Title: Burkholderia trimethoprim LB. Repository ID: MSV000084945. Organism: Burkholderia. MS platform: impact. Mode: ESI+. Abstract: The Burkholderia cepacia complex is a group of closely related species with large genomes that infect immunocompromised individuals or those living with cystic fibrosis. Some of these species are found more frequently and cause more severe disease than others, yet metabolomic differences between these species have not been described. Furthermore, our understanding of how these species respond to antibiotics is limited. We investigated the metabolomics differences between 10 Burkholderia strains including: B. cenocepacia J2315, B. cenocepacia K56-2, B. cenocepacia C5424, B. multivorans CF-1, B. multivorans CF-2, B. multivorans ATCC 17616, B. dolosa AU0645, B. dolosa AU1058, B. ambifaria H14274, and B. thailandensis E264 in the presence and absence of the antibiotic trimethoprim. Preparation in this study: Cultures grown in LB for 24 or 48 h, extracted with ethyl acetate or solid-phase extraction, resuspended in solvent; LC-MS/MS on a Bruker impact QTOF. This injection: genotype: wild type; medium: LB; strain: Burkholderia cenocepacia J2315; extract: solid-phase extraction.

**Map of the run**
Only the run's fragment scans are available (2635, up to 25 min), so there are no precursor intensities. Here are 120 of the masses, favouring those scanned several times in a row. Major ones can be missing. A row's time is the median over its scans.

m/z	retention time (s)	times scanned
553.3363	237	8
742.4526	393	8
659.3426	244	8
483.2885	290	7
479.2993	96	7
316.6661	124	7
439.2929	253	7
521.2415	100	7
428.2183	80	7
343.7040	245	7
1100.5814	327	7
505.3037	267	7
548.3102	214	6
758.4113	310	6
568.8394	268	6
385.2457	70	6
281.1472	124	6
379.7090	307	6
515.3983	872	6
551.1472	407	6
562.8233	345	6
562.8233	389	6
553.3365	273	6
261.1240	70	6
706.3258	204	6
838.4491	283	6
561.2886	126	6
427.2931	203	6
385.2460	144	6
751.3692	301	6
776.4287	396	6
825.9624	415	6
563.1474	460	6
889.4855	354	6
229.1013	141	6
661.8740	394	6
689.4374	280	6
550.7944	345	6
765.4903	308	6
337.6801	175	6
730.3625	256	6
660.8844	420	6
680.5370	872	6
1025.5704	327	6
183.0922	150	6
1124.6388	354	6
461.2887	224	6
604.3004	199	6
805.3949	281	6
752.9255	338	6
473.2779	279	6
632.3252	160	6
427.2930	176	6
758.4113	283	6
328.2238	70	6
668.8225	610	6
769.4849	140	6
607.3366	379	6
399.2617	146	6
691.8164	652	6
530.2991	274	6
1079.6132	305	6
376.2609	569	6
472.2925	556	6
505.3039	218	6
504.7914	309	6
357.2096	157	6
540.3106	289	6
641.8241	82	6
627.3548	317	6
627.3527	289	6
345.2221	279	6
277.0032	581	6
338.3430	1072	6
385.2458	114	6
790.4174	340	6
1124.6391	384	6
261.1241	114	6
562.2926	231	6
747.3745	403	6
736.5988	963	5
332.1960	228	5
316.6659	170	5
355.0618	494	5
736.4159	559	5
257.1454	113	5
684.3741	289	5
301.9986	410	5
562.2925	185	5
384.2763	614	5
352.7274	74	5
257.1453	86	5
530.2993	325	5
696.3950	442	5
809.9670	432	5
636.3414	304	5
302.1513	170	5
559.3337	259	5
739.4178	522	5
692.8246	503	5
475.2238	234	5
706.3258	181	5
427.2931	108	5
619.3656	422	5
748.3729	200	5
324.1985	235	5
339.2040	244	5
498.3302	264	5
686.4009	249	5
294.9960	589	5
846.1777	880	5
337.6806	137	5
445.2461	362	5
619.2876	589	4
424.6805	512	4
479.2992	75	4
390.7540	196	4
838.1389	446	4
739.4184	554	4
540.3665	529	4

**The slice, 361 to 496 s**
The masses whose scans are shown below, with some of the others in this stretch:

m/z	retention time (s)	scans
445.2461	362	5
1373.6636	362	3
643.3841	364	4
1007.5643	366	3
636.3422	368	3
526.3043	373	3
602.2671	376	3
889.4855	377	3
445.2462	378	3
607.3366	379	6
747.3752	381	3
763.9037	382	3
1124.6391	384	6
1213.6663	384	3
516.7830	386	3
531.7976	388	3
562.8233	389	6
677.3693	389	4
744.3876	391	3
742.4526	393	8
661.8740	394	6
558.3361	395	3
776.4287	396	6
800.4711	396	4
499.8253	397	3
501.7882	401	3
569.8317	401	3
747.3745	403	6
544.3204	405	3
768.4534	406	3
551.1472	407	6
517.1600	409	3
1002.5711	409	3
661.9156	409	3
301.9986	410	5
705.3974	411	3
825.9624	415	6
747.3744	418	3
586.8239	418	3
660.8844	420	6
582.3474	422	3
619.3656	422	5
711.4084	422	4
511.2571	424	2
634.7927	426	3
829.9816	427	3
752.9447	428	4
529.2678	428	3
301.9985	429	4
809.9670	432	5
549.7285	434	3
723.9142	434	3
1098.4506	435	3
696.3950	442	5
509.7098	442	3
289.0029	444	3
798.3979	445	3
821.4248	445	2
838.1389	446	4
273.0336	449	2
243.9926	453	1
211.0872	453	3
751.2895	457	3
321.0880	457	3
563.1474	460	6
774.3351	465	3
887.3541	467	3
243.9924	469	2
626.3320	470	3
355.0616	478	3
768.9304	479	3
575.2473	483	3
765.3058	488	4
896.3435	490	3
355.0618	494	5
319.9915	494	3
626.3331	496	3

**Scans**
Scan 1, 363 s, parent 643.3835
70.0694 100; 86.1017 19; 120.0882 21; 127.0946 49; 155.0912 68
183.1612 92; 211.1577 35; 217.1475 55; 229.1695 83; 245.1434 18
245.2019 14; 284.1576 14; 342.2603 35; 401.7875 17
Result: Ion formula C33H51N6O7+; adduct and structure open. This scan alone may not settle the call.

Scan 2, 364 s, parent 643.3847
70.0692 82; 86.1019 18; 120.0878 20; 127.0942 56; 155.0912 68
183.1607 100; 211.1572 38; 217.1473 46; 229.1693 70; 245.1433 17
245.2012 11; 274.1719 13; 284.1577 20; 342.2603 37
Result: Ion formula probably C33H51N6O7+. This scan alone may not settle the call.

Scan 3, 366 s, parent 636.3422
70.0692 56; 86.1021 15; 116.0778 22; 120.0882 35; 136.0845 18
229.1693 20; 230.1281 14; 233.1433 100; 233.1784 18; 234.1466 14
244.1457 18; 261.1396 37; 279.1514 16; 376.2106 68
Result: Ion formula probably C34H46N5O7+. This scan alone may not settle the call.

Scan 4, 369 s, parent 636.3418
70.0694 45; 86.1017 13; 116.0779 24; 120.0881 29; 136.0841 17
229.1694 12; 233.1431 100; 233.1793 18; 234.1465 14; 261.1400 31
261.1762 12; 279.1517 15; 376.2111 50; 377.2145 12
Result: Ion formula C34H46N5O7+; adduct and structure open. This scan alone may not settle the call.

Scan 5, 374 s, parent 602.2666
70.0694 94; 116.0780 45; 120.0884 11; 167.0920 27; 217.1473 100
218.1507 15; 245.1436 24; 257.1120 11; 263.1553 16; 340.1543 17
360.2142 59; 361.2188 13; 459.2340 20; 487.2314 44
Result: Ion C29H40N5O7S+, likely [M+H]+ of C29H39N5O7S; structure open. This scan alone may not settle the call.
Chance of each structure for C29H39N5O7S [M+H]+: CSCCC(NC(=O)C1CCC(=O)N1)C(=O)N1CCCC1C(=O)NC(Cc1ccccc1)C(=O)N1CCCC1C(=O)O (in silico) 14% | none of these 86%
Peak assignments: 167.0920: C6H15O5+ | 217.1473: C14H19NO+• | 245.1436: C10H21N4OS+ | 257.1120: C15H17N2S+ | 360.2142: C16H30N3O6+ | 459.2340: C25H35N2O4S+ | 487.2314: C25H33N3O7+•

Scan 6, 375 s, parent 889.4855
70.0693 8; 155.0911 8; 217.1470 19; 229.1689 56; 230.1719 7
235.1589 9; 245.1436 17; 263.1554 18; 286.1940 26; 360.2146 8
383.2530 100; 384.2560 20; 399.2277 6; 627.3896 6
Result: Tentatively CCC(C)C(NC(=O)C1CCCN1C(=O)CNC(=O)C1CCCN1C(=O)C(Cc1ccccc1)NC(=O)C1CCCN1C(=O)C(Cc1ccc(O)cc1)NC(=O)C(N)C(C)C)C(=O)O or a related isomer (C46H64N8O10, [M+H]+). This scan alone may not settle the call.
Chance of each structure for C46H64N8O10 [M+H]+: CCC(C)C(NC(=O)C1CCCN1C(=O)CNC(=O)C1CCCN1C(=O)C(Cc1ccccc1)NC(=O)C1CCCN1C(=O)C(Cc1ccc(O)cc1)NC(=O)C(N)C(C)C)C(=O)O 21% | none of these 79%
Peak assignments: 217.1470: C14H19NO+• | 263.1554: C18H19N2+ | 286.1940: C19H26O2+• | 383.2530: C16H31N8O3+

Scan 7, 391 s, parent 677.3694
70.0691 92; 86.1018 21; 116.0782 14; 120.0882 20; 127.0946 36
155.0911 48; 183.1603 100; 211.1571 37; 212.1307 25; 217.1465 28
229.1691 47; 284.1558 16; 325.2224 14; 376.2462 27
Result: Ion formula probably C36H49N6O7+. This scan alone may not settle the call.

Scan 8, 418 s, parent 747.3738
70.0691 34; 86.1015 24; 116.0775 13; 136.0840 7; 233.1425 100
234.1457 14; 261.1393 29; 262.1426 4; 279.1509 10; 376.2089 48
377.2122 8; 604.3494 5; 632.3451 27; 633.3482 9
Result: Ion C39H51N6O9+, likely [M+H]+ of C39H50N6O9; structure open. This scan alone may not settle the call.
Chance of each structure for C39H50N6O9 [M+H]+: CC(C)CC(NC(=O)C(Cc1ccccc1)NC(=O)C1CCC(=O)N1)C(=O)N1CCCC1C(=O)NC(Cc1ccc(O)cc1)C(=O)N1CCCC1C(=O)O (in silico) 14% | none of these 86%
Peak assignments: 233.1425: C14H19NO2+• | 261.1393: C18H17N2+ | 279.1509: C18H19N2O+ | 376.2089: C16H30N3O7+ | 632.3451: C35H46N5O6+

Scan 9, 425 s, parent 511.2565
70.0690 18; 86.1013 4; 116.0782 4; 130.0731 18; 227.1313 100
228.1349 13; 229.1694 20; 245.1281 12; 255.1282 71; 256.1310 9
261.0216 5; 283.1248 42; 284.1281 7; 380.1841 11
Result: Ion formula C27H35N4O6+; adduct and structure open. This scan alone may not settle the call.

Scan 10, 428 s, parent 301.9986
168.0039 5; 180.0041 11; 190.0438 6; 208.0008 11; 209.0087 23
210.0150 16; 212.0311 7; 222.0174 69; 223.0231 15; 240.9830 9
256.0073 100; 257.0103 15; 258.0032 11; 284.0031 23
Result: Ion formula C11H12NO3S3+; adduct and structure open. This scan alone may not settle the call.

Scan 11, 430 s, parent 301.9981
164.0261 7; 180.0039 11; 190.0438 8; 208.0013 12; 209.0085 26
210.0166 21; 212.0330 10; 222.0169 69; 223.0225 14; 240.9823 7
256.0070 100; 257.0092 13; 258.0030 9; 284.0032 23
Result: Ion formula C11H12NO3S3+; adduct and structure open. This scan alone may not settle the call.

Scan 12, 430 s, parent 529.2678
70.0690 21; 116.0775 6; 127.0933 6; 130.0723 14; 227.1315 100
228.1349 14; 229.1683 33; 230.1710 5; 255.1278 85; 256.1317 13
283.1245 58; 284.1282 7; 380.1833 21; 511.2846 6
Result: Ion C27H37N4O7+, likely [M+H]+ of C27H36N4O7; structure open. Another ion of the same compound would help confirm this.
Peak assignments: 227.1315: C15H17NO+• | 283.1245: C20H15N2+ | 380.1833: C18H26N3O6+

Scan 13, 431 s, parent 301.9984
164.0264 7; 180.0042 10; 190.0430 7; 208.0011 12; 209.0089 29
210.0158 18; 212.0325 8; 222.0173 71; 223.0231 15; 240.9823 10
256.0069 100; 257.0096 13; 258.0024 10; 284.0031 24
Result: Ion formula C11H12NO3S3+; adduct and structure open. This scan alone may not settle the call.

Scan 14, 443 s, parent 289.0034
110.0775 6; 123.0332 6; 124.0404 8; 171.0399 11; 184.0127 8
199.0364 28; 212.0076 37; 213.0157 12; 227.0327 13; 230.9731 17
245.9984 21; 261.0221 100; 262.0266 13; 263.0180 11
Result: Ion formula C11H13O3S3+; adduct and structure open. This scan alone may not settle the call. Some main peaks are unassigned, so the spectrum may be mixed.

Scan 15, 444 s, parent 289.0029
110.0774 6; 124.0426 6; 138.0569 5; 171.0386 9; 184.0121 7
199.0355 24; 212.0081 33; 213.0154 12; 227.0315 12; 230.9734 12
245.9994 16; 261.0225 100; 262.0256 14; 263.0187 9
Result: Ion formula C11H13O3S3+; adduct and structure open. This scan alone may not settle the call. Some main peaks are unassigned, so the spectrum may be mixed.

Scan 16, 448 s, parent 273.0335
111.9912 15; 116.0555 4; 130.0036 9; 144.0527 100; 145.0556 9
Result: Ion formula C13H9N2O3S+; adduct and structure open. This scan alone may not settle the call.

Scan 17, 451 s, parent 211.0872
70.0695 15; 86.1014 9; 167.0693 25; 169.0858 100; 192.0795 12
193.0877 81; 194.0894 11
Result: Ion formula C13H11N2O+; adduct and structure open. This scan alone may not settle the call.

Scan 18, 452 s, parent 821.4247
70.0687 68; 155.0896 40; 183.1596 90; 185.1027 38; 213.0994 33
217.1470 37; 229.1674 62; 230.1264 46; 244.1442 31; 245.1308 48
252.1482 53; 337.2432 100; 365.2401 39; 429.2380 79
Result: Ion C41H57N8O10+, likely [M+H]+ of C41H56N8O10; structure open. This scan alone may not settle the call.
Peak assignments: 213.0994: C8H13N4O3+ | 217.1470: C14H19NO+• | 230.1264: C8H16N5O3+ | 244.1442: C12H16N6+• | 252.1482: C13H20N2O3+• | 365.2401: C15H33N4O6+ | 429.2380: C20H29N8O3+

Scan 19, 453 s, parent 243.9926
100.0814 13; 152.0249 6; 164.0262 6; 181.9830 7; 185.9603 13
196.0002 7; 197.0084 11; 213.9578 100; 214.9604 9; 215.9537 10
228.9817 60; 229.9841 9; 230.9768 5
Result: Reads as inorganic or metal-containing ion.

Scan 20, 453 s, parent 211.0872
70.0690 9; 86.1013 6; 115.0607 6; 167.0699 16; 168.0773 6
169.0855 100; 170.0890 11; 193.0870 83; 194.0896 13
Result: Ion formula C13H11N2O+; adduct and structure open. This scan alone may not settle the call.

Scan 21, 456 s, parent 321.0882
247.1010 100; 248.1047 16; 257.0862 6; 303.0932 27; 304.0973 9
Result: Ion formula C18H13N2O4+; adduct and structure open. This scan alone may not settle the call.

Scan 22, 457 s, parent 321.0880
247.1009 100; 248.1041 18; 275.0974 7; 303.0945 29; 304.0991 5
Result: Ion formula C18H13N2O4+; adduct and structure open. This scan alone may not settle the call.
Peak assignments: 247.1009: C17H13NO+•

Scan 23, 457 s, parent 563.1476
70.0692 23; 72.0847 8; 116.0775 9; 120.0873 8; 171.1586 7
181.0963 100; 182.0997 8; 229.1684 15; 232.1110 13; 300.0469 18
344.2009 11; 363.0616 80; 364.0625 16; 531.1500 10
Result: Formula: undetermined. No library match.

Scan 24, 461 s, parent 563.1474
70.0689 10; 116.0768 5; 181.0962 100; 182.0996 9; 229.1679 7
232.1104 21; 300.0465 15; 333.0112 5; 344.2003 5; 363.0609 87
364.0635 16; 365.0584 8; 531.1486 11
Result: Formula: undetermined. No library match.

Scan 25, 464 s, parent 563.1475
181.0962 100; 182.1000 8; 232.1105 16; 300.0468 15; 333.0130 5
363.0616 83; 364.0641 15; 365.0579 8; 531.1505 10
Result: Formula: undetermined. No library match.

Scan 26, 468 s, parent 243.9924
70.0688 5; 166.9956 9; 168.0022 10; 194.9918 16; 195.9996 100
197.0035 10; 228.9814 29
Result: Ion formula C9H10NOS3+; adduct and structure open. This scan alone may not settle the call.

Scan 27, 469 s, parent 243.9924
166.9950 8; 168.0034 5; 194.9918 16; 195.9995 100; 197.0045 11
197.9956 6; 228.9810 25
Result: Ion formula C9H10NOS3+; adduct and structure open. This scan alone may not settle the call.

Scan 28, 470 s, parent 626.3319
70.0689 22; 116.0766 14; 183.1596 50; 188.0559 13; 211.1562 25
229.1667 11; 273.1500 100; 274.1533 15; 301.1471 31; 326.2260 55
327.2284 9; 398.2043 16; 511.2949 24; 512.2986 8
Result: Ion C31H44N7O7+, likely [M+H]+ of C31H43N7O7; structure open. Likely class: Carboxylic acids and derivatives. This scan alone may not settle the call.
Peak assignments: 188.0559: C7H10NO5+ | 211.1562: C10H19N4O+ | 273.1500: C17H21O3+ | 301.1471: C7H21N6O7+ | 326.2260: C22H30O2+• | 398.2043: C17H28N5O6+

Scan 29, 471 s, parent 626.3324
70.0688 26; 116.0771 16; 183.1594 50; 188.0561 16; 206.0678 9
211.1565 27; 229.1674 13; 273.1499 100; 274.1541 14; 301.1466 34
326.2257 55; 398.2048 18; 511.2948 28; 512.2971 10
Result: Ion C31H44N7O7+, likely [M+H]+ of C31H43N7O7; structure open. Likely class: Carboxylic acids and derivatives. This scan alone may not settle the call.
Peak assignments: 188.0561: C7H10NO5+ | 206.0678: C8H8N5O2+ | 211.1565: C10H19N4O+ | 273.1499: C17H21O3+ | 326.2257: C22H30O2+• | 398.2048: C17H28N5O6+

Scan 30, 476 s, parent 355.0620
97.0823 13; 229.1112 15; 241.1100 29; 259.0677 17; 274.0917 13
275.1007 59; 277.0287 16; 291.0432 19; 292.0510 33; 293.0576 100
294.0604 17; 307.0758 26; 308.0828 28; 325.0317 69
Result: Ion formula probably C15H19N2O2S3+. This scan alone may not settle the call.

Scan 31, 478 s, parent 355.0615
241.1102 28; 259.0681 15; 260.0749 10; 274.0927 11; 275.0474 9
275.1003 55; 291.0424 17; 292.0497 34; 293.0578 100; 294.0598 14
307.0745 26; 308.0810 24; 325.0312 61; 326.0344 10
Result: Ion formula probably C15H19N2O2S3+. This scan alone may not settle the call.

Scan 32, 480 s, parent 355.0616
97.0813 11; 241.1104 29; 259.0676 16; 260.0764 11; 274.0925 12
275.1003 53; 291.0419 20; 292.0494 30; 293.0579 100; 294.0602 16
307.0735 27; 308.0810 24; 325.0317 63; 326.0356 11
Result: Ion formula probably C15H19N2O2S3+. This scan alone may not settle the call.

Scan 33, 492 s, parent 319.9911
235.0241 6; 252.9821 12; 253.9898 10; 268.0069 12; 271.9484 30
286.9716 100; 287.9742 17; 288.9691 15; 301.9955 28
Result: Reads as inorganic or metal-containing ion.

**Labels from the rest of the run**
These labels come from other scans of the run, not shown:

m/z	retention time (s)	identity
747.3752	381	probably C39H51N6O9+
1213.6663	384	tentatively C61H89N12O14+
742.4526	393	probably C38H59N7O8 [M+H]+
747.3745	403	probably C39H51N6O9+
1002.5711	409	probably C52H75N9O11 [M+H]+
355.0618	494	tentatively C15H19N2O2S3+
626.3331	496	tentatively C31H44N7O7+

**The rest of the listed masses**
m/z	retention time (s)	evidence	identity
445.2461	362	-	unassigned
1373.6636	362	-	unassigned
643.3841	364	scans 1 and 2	probably C33H51N6O7+
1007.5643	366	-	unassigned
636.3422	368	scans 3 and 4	tentatively C34H46N5O7+
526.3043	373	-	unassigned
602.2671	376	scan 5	probably C29H39N5O7S [M+H]+
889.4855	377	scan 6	tentatively CCC(C)C(NC(=O)C1CCCN1C(=O)CNC(=O)C1CCCN1C(=O)C(Cc1ccccc1)NC(=O)C1CCCN1C(=O)C(Cc1ccc(O)cc1)NC(=O)C(N)C(C)C)C(=O)O or an isomer, C46H64N8O10 [M+H]+
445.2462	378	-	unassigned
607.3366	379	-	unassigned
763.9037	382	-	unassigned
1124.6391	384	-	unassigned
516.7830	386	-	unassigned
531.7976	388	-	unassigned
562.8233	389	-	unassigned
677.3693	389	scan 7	tentatively C36H49N6O7+
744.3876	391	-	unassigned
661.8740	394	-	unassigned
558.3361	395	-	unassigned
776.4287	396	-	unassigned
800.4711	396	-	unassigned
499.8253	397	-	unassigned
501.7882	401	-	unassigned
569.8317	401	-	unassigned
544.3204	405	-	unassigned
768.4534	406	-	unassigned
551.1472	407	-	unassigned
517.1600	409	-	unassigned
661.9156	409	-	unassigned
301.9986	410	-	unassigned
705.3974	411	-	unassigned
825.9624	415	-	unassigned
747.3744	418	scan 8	probably C39H50N6O9 [M+H]+
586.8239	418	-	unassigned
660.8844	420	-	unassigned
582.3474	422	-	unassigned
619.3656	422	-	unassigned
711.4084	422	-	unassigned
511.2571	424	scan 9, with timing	probably [M+H-H2O]+ of the molecule that gives 529.2678 (C27H36N4O7)
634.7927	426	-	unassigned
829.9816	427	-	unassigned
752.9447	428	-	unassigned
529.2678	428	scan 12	probably C27H36N4O7 [M+H]+
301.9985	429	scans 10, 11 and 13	probably C11H12NO3S3+
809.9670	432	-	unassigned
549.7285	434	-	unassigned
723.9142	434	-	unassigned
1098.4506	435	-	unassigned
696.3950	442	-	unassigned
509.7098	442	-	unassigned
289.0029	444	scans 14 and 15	probably C11H13O3S3+ (the spectrum may be mixed)
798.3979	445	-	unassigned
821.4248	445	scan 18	probably C41H56N8O10 [M+H]+
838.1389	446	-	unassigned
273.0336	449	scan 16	probably C13H9N2O3S+
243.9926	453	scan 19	probably an inorganic or metal-containing ion
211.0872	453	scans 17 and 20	probably C13H11N2O+
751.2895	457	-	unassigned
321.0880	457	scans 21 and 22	probably C18H13N2O4+
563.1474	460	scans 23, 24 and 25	unassigned
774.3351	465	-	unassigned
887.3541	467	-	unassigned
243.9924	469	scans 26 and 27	probably C9H10NOS3+
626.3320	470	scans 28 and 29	probably C31H43N7O7 [M+H]+
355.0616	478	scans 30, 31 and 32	tentatively C15H19N2O2S3+
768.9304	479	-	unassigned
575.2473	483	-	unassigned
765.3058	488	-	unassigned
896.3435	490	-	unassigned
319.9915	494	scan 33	probably an inorganic or metal-containing ion

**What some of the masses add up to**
- At 428 s, 2 masses probably come from one molecule, C27H36N4O7: 529.2678 [M+H]+ and 511.2571 [M+H-H2O]+.